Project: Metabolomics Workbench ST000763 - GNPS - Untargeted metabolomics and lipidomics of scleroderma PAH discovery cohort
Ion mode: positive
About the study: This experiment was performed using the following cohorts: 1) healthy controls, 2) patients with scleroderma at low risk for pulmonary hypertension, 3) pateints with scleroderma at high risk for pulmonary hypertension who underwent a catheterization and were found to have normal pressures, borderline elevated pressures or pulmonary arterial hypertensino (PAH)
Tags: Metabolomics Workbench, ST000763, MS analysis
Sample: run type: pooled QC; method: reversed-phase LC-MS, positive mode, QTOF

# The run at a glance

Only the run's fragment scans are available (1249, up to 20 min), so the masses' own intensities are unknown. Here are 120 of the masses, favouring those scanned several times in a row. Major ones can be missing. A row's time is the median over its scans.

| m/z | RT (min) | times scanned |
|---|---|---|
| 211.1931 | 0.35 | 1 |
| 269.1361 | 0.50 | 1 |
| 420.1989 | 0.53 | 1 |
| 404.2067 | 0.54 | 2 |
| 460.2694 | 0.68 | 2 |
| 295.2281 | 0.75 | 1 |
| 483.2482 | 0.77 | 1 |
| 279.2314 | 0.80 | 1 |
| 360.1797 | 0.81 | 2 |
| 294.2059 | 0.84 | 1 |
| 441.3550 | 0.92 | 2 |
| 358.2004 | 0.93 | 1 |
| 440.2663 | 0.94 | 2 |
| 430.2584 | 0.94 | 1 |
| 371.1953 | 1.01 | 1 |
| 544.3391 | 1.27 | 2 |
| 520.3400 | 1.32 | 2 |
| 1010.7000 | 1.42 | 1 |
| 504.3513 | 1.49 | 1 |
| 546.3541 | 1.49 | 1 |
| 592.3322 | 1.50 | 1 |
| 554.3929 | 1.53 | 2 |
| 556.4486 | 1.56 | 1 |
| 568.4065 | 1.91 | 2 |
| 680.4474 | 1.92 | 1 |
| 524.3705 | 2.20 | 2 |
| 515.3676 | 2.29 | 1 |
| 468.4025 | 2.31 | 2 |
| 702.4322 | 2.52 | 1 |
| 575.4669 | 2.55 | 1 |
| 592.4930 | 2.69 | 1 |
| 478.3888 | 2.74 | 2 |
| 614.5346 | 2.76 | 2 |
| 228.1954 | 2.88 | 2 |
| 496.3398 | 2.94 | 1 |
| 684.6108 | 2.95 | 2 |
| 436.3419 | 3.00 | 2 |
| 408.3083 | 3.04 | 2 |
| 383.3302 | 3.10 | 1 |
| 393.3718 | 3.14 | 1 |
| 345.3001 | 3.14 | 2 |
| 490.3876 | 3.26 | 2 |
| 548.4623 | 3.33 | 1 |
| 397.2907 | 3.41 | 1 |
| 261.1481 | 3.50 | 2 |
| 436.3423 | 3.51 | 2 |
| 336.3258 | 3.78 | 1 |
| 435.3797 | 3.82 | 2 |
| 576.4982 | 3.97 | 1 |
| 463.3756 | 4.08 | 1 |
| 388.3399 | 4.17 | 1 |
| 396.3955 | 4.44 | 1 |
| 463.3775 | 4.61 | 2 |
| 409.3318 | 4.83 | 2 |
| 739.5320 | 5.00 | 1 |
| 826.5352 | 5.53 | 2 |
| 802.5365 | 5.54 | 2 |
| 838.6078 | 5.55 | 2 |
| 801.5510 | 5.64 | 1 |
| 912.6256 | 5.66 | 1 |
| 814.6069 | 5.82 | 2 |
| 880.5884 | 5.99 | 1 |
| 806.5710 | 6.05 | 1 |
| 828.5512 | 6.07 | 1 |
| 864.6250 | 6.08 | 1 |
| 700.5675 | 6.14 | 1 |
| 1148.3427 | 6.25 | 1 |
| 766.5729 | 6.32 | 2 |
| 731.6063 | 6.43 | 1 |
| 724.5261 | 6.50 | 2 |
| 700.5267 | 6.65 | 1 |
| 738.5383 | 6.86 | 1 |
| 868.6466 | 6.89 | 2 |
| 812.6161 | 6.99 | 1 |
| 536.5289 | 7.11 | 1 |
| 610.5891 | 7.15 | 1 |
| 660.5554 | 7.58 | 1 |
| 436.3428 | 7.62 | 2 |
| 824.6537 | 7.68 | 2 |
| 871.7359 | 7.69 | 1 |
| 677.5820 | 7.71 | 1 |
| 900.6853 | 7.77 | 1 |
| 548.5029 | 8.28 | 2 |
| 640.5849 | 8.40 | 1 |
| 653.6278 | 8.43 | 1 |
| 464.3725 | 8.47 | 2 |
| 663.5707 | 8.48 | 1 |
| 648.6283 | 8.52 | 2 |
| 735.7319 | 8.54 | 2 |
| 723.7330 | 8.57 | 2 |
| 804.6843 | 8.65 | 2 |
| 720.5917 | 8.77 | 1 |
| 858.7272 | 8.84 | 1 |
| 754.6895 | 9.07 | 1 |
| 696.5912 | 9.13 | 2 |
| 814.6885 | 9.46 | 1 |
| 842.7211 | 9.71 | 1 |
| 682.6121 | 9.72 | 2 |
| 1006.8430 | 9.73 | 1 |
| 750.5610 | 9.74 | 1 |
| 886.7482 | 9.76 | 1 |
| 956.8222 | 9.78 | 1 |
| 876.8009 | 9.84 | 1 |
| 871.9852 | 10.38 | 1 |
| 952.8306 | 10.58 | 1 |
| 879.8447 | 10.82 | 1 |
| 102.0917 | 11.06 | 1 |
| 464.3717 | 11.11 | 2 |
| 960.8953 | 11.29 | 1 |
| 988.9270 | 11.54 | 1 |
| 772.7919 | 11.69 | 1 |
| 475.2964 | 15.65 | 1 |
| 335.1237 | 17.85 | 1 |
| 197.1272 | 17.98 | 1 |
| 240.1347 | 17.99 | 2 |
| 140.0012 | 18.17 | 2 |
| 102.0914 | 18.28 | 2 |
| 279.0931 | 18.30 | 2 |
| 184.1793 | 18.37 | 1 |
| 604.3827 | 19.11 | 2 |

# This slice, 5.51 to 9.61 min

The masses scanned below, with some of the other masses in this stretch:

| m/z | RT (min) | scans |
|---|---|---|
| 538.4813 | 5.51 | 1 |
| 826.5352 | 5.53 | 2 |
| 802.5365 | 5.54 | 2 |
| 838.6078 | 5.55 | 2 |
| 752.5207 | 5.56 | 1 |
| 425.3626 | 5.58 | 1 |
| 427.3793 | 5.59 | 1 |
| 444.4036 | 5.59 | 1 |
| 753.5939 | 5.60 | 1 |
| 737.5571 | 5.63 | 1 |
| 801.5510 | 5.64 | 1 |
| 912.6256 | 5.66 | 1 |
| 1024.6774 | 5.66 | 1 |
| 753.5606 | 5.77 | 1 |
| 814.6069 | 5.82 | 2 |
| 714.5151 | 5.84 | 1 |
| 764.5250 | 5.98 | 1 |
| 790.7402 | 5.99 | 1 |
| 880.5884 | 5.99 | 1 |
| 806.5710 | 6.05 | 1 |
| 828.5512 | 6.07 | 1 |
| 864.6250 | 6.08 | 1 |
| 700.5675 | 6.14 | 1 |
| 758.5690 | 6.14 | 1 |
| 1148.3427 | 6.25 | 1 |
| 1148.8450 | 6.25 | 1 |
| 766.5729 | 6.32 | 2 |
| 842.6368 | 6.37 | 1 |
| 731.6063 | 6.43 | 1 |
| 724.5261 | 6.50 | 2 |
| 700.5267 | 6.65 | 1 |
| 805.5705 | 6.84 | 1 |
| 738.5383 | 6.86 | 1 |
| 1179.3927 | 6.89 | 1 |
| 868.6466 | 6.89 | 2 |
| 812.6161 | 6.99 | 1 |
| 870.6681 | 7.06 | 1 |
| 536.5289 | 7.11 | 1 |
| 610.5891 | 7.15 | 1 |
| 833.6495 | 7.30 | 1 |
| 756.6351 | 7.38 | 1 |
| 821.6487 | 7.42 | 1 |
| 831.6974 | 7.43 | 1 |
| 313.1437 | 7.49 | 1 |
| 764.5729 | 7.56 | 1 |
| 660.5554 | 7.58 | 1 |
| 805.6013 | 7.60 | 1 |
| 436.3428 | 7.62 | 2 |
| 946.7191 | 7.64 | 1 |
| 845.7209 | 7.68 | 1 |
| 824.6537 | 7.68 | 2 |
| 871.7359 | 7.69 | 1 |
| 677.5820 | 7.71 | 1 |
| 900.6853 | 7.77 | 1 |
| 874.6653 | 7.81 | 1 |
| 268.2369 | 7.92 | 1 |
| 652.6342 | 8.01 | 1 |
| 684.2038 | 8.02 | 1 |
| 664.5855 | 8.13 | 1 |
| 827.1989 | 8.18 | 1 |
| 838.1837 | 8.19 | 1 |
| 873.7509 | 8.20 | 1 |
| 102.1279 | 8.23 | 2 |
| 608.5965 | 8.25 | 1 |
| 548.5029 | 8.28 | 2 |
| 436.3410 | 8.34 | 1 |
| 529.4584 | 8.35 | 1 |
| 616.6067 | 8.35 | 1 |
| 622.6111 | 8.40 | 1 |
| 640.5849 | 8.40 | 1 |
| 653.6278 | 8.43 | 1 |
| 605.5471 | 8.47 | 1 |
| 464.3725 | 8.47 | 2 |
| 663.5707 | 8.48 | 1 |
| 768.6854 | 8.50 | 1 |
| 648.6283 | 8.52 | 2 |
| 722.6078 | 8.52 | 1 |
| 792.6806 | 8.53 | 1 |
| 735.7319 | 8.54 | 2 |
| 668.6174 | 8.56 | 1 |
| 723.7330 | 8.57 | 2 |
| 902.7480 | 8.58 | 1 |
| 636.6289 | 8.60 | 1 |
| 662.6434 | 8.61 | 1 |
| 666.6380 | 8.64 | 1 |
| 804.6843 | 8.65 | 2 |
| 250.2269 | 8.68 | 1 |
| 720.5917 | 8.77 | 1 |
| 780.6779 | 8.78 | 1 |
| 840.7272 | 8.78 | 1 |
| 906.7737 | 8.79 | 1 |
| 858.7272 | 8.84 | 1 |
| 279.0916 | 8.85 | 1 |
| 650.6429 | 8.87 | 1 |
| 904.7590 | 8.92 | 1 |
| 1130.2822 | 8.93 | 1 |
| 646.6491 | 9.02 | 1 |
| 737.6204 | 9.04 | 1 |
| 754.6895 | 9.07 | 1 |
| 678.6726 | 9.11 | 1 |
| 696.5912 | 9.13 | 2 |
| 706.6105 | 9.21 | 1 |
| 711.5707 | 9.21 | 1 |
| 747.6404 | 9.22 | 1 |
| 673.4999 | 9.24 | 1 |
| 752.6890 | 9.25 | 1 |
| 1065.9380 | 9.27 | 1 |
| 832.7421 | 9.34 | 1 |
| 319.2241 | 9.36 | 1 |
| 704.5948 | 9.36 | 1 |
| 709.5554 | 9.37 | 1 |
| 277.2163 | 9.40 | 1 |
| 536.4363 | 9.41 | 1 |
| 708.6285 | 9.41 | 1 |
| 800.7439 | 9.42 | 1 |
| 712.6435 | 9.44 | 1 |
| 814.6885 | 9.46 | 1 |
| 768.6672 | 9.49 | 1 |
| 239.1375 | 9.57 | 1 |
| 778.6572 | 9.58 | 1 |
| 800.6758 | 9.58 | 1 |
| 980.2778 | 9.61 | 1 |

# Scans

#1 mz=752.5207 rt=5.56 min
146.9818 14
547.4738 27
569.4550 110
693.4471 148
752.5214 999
Ion C40H76NNaO8P+, likely [M+Na]+ of C40H76NO8P; structure open. Likely class: Glycerophospholipids.
Annotated peaks:
- m/z 146.9818 C2H5NaO4P+
- m/z 693.4471 C37H67NaO8P+ (C3H9N lost)
- m/z 752.5214 C40H76NNaO8P+ (precursor)

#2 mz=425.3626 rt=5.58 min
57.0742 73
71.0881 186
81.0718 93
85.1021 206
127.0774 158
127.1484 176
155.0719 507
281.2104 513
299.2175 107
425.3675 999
Fragments with one fitting formula: 127.1484 C9H19+, 85.1021 C6H13+. No formula scored well. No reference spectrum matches.

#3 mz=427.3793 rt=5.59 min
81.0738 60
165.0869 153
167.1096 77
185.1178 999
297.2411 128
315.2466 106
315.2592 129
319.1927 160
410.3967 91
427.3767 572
Best ion formula, uncertain: C26H51O4+. This scan alone may not settle the call.
Annotated peaks:
- m/z 185.1178 C10H17O3+
- m/z 297.2411 C18H33O3+
- m/z 427.3767 C26H51O4+ (precursor)
Ranked candidates for C26H50O4 [M+H]+:
- bis (2ethylhexyl) sebacate, CCCCC(CC)COC(=O)CCCCCCCCC(=O)OCC(CC)CCCC (0.08)
- Dioctyl sebacate, CCCCCCCCOC(=O)CCCCCCCCC(=O)OCCCCCCCC (0.07)
- other (0.85)

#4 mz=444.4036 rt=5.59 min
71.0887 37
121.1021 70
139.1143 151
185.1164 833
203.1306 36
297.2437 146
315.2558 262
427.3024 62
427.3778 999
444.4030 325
Ion formula C26H54NO4+; adduct and structure open. This ion alone may not settle the call.
Annotated peaks:
- m/z 121.1021 C9H13+
- m/z 185.1164 C10H17O3+
- m/z 427.3778 C26H51O4+ (NH3 lost)
- m/z 444.4030 C26H54NO4+ (precursor)

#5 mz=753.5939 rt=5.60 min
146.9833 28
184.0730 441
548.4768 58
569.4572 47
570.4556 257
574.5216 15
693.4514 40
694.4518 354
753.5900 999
Ion C43H82N2O6P+, likely [M+H]+ of C43H81N2O6P; structure open.
Annotated peaks:
- m/z 184.0730 C5H15NO4P+
- m/z 753.5900 C43H82N2O6P+ (precursor)

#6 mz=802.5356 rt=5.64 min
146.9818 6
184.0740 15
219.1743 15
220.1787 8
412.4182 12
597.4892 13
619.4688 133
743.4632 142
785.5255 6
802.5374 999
Probably PC 36:5, C44H78NO8P, as [M+Na]+.
Annotated peaks:
- m/z 146.9818 C2H5NaO4P+
- m/z 219.1743 C15H23O+
- m/z 412.4182 C26H54NO2+
- m/z 743.4632 C41H69NaO8P+ (C3H9N lost)
- m/z 802.5374 C44H78NNaO8P+ (precursor)

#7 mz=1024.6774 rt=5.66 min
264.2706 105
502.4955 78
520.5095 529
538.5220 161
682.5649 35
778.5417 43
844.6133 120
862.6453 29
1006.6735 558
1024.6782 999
Ion C52H98NO18+, likely [M+H]+ of C52H97NO18; structure open. Likely class: Sphingolipids.
Annotated peaks:
- m/z 264.2706 C18H34N+
- m/z 682.5649 C40H76NO7+
- m/z 844.6133 C46H86NO12+
- m/z 862.6453 C50H88NO10+
- m/z 1006.6735 C52H96NO17+ (H2O lost)
- m/z 1024.6782 C52H98NO18+ (precursor)
Ranked candidates for C52H97NO18 [M+H]+:
- CCCCCCCCCCCCCC=CC(O)C(COC1OC(CO)C(OC2OC(CO)C(OC3OC(CO)C(O)C(O)C3O)C(O)C2O)C(O)C1O)NC(=O)CCCCCCCCCCCCCCC (0.27)
- iGb3Cer d18:1/16:0, CCCCCCCCCCCCCC=CC(O)C(COC1OC(CO)C(OC2OC(CO)C(O)C(OC3OC(CO)C(O)C(O)C3O)C2O)C(O)C1O)NC(=O)CCCCCCCCCCCCCCC (0.07)
- CCCCCCCCCCCCCC=CC(O)C(COC1OC(COC2OC(COC3OC(CO)C(O)C(O)C3O)C(O)C(O)C2O)C(O)C(O)C1O)NC(=O)CCCCCCCCCCCCCCC (0.04)
- other (0.62)

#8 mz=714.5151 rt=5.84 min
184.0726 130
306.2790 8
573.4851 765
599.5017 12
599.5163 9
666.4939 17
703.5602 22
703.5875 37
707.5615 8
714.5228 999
Candidate ion formulas, none certain: C39H72NO10+, score 0.37. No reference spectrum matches.

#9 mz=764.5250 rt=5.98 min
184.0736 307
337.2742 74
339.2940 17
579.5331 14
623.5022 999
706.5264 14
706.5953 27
Ion formula C43H75NO8P+; adduct and structure open.

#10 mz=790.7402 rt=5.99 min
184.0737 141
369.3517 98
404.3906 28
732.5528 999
Best ion formula, uncertain: C54H96NO2+. Much of the strong signal is not assigned to this ion.

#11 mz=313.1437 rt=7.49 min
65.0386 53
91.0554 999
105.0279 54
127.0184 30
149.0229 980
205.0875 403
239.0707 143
Ion formula C19H21O4+; adduct and structure open. Likely class: Benzene and substituted derivatives.
Annotated peaks:
- m/z 65.0386 C5H5+
- m/z 149.0229 C8H5O3+
- m/z 205.0875 C12H13O3+
- m/z 239.0707 C15H11O3+ (C4H10O lost)

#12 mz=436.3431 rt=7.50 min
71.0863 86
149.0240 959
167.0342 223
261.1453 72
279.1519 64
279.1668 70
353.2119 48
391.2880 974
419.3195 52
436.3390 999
Mass differences fit C2H7N to 391.2880. Fragments with one fitting formula: 71.0863 C5H11+. Candidate ion formulas, none certain: C23H50NO4S+, score 0.08. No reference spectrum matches.

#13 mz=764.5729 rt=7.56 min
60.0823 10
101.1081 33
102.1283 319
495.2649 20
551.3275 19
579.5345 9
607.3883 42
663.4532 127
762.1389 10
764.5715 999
Fragments with one fitting formula: 102.1283 C6H16N+, 101.1081 C5H13N2+. No formula scored well. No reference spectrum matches.

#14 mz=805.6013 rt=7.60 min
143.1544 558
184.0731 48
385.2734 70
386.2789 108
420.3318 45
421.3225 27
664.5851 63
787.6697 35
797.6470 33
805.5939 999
Mass differences fit C2H8NO4P to 664.5851. Fragments with one fitting formula: 143.1544 C8H19N2+. No formula scored well. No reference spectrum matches.

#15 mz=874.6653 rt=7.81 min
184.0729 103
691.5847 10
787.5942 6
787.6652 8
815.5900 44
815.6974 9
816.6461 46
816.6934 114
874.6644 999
Best ion formula, uncertain: C52H93NO7P+. This scan alone may not settle the call.

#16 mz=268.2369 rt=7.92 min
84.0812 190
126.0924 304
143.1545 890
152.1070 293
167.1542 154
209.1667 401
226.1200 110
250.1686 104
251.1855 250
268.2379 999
Fragments with one fitting formula: 167.1542 C10H19N2+, 143.1545 C8H19N2+, 84.0812 C5H10N+. Often a marker: 84.0812 (lysine or pipecolate immonium); isomers are possible. No formula scored well. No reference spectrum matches.

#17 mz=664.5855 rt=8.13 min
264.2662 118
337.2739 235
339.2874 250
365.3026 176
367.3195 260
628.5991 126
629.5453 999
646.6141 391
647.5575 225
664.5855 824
Ion formula C41H78NO5+; adduct and structure open. This scan alone may not settle the call.

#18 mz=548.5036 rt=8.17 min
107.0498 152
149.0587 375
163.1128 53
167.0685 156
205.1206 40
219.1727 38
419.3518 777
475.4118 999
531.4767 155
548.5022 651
Ion formula C35H66NO3+; adduct and structure open. This scan alone may not settle the call.

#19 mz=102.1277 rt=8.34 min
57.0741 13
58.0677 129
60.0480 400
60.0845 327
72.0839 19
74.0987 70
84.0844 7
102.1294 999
Best ion formula, uncertain: C6H16N+.

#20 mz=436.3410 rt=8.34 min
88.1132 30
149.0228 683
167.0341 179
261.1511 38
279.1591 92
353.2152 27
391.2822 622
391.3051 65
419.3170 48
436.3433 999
Ion C26H46NO4+, likely [M+NH4]+ of C26H42O4; structure open. Likely class: Benzene and substituted derivatives. This scan alone may not settle the call.
Annotated peaks:
- m/z 149.0228 C8H5O3+
- m/z 167.0341 C8H7O4+
- m/z 279.1591 C16H23O4+
- m/z 419.3170 C26H43O4+ (NH3 lost)
- m/z 436.3433 C26H46NO4+ (precursor)

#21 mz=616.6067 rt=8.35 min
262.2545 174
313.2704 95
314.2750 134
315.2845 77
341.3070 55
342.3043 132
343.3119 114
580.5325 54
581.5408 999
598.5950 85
Best ion formula, uncertain: C41H78NO2+. This scan alone may not settle the call.

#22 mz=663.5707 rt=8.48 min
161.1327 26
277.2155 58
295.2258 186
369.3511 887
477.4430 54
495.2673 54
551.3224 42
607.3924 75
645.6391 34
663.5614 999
Candidate ion formulas, none certain: C45H75O3+, score 0.56. Top candidate: [M+H]+ of C45H74O3. Assuming C45H75O3+: assigned product ions: 369.3511 C27H45+, 295.2258 C18H31O3+, 277.2155 C18H29O2+. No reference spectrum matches.

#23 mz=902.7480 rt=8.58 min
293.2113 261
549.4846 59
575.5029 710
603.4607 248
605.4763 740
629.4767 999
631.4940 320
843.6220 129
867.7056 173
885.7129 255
Best ion formula, uncertain: C55H100NO8+.
Annotated peaks:
- m/z 293.2113 C18H29O3+
- m/z 575.5029 C37H67O4+
- m/z 603.4607 C37H63O6+
- m/z 605.4763 C37H65O6+
- m/z 629.4767 C39H65O6+
- m/z 631.4940 C39H67O6+
- m/z 867.7056 C55H95O7+ (H2O + NH3 lost)

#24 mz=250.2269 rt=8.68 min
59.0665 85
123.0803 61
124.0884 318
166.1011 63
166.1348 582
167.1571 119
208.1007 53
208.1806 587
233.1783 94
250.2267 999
Mass differences fit C3H6 to 208.1806. No formula scored well. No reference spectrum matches.

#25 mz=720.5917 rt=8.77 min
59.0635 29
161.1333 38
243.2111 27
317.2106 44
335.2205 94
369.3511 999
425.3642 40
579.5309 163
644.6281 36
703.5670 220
[M+NH4]+ of C47H74O4; best candidate, uncertain: CCCCCC(O)C=CC1C(=O)C=CC1CC=CCCCC(=O)OC1CCC2(C)C(=CCC3C2CCC2(C)C(C(C)CCCC(C)C)CCC32)C1. Likely class: Steroids and steroid derivatives.
Annotated peaks:
- m/z 317.2106 C20H29O3+
- m/z 335.2205 C20H31O4+
- m/z 369.3511 C27H45+
- m/z 703.5670 C47H75O4+ (NH3 lost)
Ranked candidates for C47H74O4 [M+NH4]+:
- CCCCCC(O)C=CC1C(=O)C=CC1CC=CCCCC(=O)OC1CCC2(C)C(=CCC3C2CCC2(C)C(C(C)CCCC(C)C)CCC32)C1 (0.61)
- other (0.39)

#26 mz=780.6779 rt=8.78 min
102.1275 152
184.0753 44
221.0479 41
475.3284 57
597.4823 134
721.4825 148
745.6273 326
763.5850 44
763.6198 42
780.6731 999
Fragments with one fitting formula: 102.1275 C6H16N+. No formula scored well. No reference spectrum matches.

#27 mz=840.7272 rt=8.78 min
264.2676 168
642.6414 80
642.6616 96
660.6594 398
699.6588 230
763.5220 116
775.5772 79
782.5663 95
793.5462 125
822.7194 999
Ion C50H98NO8+, likely [M+H]+ of C50H97NO8; structure open. Likely class: Sphingolipids.
Annotated peaks:
- m/z 264.2676 C18H34N+
- m/z 642.6414 C40H84NO4+
- m/z 660.6594 C48H84+•
- m/z 822.7194 C50H96NO7+ (H2O lost)

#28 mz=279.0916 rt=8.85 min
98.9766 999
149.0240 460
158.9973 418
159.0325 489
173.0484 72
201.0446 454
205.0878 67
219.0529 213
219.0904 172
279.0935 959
Likely metal adduct ion.

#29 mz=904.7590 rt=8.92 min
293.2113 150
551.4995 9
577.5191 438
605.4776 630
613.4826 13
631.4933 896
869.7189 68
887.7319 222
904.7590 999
Best ion formula, uncertain: C55H102NO8+.
Annotated peaks:
- m/z 293.2113 C18H29O3+
- m/z 577.5191 C37H69O4+
- m/z 605.4776 C37H65O6+
- m/z 631.4933 C39H67O6+
- m/z 869.7189 C55H97O7+ (H2O + NH3 lost)
- m/z 887.7319 C55H99O8+ (NH3 lost)
- m/z 904.7590 C55H102NO8+ (precursor)

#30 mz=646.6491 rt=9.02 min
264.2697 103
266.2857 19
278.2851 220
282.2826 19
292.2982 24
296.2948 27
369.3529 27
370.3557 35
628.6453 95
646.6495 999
Ion formula C43H84NO2+; adduct and structure open. Likely class: Sphingolipids. This scan alone may not settle the call.
Annotated peaks:
- m/z 264.2697 C18H34N+
- m/z 266.2857 C18H36N+
- m/z 278.2851 C19H36N+
- m/z 296.2948 C19H38NO+
- m/z 646.6495 C43H84NO2+ (precursor)

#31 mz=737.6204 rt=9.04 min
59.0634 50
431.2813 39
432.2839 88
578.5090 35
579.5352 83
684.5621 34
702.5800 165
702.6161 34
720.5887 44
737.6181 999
Best ion formula, uncertain: C47H81N2O4+. This ion alone may not settle the call.

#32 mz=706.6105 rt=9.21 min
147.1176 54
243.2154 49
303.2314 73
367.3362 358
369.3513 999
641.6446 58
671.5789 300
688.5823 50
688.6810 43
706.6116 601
[M+NH4]+ of CE 20:4;O, C47H76O3.
Annotated peaks:
- m/z 147.1176 C11H15+
- m/z 303.2314 C20H31O2+
- m/z 367.3362 C27H43+
- m/z 369.3513 C27H45+
- m/z 671.5789 C47H75O2+ (H2O + NH3 lost)
- m/z 706.6116 C47H80NO3+ (precursor)

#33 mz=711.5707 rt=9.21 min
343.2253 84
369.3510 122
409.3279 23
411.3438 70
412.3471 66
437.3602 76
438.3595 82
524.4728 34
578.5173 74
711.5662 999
Elutes with scan 32, and the two masses fit one molecule, C47H76O3, as [M+NH4]+ there and [M+Na]+ here. So this ion is probably C47H76NaO3+.

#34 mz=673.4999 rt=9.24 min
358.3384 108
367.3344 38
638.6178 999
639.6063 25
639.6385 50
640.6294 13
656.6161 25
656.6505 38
Likely inorganic or metal-containing ion.

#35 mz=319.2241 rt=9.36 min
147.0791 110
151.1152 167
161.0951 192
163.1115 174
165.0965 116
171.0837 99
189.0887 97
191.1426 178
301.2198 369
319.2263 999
Best ion formula, uncertain: C20H31O3+. This scan alone may not settle the call.

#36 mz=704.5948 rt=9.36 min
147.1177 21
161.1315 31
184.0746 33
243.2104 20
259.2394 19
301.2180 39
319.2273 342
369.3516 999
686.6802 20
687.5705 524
Probably CE 20:5;O, C47H74O3, as [M+NH4]+.
Annotated peaks:
- m/z 319.2273 C20H31O3+
- m/z 369.3516 C27H45+
- m/z 687.5705 C47H75O3+ (NH3 lost)

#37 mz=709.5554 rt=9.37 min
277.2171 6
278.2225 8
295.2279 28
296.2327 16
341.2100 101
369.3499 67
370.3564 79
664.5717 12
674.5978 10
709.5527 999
Appears at about the same time as scan 36, and together they fit one molecule, C47H74O3, as [M+NH4]+ there and [M+Na]+ here. Probably CE 20:5;O, C47H74O3, as [M+Na]+. This ion alone may not settle the call.
Annotated peaks:
- m/z 277.2171 C18H29O2+
- m/z 295.2279 C18H31O3+
- m/z 709.5527 C47H74NaO3+ (precursor)

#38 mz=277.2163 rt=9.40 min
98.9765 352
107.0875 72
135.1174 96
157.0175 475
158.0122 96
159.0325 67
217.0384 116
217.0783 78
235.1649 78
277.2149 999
Ion formula C18H29O2+; adduct and structure open. This ion alone may not settle the call.

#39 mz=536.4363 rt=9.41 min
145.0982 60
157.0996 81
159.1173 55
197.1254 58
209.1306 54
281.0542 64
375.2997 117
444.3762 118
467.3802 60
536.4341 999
Fragments with one fitting formula: 159.1173 C12H15+. No formula scored well. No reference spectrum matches.

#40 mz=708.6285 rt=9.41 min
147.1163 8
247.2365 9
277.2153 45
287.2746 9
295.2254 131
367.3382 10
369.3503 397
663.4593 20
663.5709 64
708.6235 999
Mass differences fit C2H7N to 663.5709. Candidate ion formulas, none certain: C47H82NO3+, score 0.79. Assuming C47H82NO3+: assigned ions: 663.5709 C45H75O3+, 369.3503 C27H45+, 295.2254 C18H31O3+, 277.2153 C18H29O2+. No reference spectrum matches.

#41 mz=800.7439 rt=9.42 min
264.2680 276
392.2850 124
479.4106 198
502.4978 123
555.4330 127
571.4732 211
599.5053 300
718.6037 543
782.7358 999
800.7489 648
Ion C52H98NO4+, likely [M+H]+ of C52H97NO4; structure open. This scan alone may not settle the call.
Annotated peaks:
- m/z 264.2680 C18H34N+
- m/z 479.4106 C30H55O4+
- m/z 502.4978 C34H64NO+
- m/z 782.7358 C52H96NO3+ (H2O lost)
- m/z 800.7489 C52H98NO4+ (precursor)
Ranked candidates for C52H97NO4 [M+H]+:
- CCCCCC=CCC=CCCCCCCCC(=O)OCC(NC(=O)CCCCCCCCCCCCCCC)C(O)C=CCCCCCCCCCCCCC (in silico) (0.13)
- other (0.87)

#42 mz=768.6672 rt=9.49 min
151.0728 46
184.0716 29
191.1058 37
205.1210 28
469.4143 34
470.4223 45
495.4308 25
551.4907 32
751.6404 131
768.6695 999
Best ion formula, uncertain: C53H86NO2+. This scan alone may not settle the call.

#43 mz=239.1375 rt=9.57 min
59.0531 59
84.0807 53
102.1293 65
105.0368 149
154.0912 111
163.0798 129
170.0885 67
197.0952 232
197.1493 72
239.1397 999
Fragments with one fitting formula: 84.0807 C5H10N+. Often a marker: 84.0807 (lysine or pipecolate immonium); isomers are possible. No formula scored well. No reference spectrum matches.

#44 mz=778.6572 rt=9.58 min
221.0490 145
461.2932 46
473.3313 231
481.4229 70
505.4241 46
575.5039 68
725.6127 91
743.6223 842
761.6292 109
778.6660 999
Mass differences fit NH3 to 761.6292, H2O + NH3 to 743.6223. No formula scored well. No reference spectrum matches.

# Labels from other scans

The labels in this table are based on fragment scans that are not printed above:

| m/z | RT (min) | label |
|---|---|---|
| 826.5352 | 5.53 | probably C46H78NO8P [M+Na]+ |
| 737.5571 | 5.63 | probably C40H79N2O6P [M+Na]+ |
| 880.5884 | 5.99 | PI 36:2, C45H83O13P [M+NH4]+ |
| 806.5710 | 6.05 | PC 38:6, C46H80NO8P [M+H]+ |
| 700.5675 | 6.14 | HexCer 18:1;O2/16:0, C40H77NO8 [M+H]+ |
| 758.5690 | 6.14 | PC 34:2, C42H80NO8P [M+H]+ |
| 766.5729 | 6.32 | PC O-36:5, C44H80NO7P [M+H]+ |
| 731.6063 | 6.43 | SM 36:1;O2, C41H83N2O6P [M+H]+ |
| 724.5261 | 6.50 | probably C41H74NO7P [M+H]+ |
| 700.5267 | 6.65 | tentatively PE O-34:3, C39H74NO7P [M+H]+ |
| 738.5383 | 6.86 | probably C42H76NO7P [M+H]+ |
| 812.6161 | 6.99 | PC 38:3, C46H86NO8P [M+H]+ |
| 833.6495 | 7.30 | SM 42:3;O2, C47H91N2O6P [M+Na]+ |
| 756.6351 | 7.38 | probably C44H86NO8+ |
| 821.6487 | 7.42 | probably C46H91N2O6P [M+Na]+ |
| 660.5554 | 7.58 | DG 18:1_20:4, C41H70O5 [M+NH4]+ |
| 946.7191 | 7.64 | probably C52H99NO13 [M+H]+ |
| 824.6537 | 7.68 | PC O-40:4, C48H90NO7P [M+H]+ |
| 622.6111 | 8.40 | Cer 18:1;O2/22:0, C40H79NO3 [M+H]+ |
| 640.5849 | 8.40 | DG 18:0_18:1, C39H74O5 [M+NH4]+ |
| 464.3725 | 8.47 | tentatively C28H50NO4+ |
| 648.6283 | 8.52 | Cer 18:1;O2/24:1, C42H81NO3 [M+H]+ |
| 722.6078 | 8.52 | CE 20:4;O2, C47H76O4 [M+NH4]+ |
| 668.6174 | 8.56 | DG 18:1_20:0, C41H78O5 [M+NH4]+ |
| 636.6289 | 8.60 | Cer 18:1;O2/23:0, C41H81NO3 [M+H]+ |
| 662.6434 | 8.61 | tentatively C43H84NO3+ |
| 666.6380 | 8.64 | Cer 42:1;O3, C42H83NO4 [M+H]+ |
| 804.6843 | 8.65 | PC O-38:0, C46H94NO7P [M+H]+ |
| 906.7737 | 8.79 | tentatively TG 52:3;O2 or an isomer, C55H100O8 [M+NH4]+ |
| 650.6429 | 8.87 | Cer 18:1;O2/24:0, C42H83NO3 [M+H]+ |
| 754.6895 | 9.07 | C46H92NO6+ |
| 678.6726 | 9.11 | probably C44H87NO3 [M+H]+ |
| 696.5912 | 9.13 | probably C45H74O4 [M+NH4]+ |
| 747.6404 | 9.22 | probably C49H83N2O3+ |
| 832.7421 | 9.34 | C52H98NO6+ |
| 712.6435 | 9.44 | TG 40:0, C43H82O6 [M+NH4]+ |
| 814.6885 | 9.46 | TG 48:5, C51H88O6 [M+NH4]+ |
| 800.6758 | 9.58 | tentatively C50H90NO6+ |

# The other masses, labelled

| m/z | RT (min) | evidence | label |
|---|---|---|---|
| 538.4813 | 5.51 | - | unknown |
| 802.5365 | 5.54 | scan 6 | likely PC 36:5, C44H78NO8P [M+Na]+ |
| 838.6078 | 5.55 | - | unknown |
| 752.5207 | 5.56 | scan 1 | probably C40H76NO8P [M+Na]+ |
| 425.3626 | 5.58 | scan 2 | unknown |
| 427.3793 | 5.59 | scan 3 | tentatively C26H51O4+ |
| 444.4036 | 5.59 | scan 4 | probably C26H54NO4+ |
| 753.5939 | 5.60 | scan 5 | probably C43H81N2O6P [M+H]+ |
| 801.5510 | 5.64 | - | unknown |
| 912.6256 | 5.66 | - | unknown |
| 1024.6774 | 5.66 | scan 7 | probably C52H97NO18 [M+H]+ |
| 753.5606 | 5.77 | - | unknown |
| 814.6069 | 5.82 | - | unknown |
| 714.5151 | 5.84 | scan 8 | unknown |
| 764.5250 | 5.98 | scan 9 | probably C43H75NO8P+ |
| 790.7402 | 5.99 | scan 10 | tentatively C54H96NO2+ (the spectrum may be mixed) |
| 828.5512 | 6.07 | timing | probably [M+Na]+ of the molecule that gives 806.5710 (PC 38:6) |
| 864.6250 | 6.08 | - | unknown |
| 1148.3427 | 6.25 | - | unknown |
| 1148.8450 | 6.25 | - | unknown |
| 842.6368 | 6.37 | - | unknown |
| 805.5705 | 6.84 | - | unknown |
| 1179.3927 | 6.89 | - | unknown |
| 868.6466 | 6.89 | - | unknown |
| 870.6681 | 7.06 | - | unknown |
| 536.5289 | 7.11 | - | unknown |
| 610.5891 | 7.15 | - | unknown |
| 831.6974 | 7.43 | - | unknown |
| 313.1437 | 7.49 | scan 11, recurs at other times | C19H21O4+ (perhaps background, or a peak's tail) |
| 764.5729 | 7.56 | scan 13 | unknown |
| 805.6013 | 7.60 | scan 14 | unknown |
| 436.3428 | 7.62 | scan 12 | unknown |
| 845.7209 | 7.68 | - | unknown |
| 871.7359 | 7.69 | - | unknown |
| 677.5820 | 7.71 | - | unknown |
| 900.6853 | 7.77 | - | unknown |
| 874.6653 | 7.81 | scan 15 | tentatively C52H93NO7P+ |
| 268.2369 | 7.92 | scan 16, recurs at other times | unknown (perhaps background, or a peak's tail) |
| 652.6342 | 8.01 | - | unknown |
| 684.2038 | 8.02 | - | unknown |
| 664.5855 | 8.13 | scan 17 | probably C41H78NO5+ |
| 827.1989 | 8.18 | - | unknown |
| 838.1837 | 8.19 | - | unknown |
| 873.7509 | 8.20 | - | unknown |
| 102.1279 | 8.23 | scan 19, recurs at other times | tentatively C6H16N+ (perhaps background, or a peak's tail) |
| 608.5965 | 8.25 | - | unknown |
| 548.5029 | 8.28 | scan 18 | probably C35H66NO3+ |
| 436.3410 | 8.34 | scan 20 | probably C26H42O4 [M+NH4]+ |
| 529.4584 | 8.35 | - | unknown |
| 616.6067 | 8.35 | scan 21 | tentatively C41H78NO2+ |
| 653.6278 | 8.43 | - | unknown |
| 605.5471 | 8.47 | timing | probably [M+H-H2O]+ of the molecule that gives 640.5849 (DG 18:0_18:1) |
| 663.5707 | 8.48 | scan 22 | unknown |
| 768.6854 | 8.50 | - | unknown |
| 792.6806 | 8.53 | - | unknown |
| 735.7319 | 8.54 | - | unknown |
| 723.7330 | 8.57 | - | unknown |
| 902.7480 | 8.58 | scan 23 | tentatively C55H100NO8+ |
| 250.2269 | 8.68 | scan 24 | unknown |
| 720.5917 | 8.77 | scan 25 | tentatively CCCCCC(O)C=CC1C(=O)C=CC1CC=CCCCC(=O)OC1CCC2(C)C(=CCC3C2CCC2(C)C(C(C)CCCC(C)C)CCC32)C1, C47H74O4 [M+NH4]+ |
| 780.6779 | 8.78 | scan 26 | unknown |
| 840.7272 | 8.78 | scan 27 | probably C50H97NO8 [M+H]+ |
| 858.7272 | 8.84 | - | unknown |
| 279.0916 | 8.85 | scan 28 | probably a metal adduct ion |
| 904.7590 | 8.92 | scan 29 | tentatively C55H102NO8+ |
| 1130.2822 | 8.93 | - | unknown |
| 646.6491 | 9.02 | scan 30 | probably C43H84NO2+ |
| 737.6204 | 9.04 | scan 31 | tentatively C47H81N2O4+ |
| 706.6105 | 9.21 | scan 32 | CE 20:4;O, C47H76O3 [M+NH4]+ |
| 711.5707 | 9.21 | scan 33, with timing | probably [M+Na]+ of the molecule that gives 706.6105 (CE 20:4;O) |
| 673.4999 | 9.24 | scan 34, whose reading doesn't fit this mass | unknown |
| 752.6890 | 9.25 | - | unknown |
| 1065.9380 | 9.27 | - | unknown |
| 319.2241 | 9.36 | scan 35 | tentatively C20H31O3+ |
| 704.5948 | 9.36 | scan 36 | likely CE 20:5;O, C47H74O3 [M+NH4]+ |
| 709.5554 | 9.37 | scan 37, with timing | probably [M+Na]+ of the molecule that gives 704.5948 (likely CE 20:5;O) |
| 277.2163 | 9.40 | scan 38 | probably C18H29O2+ |
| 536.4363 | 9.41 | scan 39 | unknown |
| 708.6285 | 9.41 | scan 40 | unknown |
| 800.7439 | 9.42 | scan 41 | probably C52H97NO4 [M+H]+ |
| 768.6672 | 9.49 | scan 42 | tentatively C53H86NO2+ |
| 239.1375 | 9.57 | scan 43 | unknown |
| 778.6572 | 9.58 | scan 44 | unknown |
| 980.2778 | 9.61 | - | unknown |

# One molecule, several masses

- At 6.05 min, 2 masses probably come from one molecule, PC 38:6 (C46H80NO8P): 806.5710 [M+H]+ and 828.5512 [M+Na]+.
- At 8.40 min, 2 masses probably come from one molecule, DG 18:0_18:1 (C39H74O5): 640.5849 [M+NH4]+ and 605.5471 [M+H-H2O]+.
- At 9.21 min, 2 masses probably come from one molecule, CE 20:4;O (C47H76O3): 706.6105 [M+NH4]+ and 711.5707 [M+Na]+.
- At 9.36 min, 2 masses probably come from one molecule, likely CE 20:5;O (C47H74O3): 704.5948 [M+NH4]+ and 709.5554 [M+Na]+.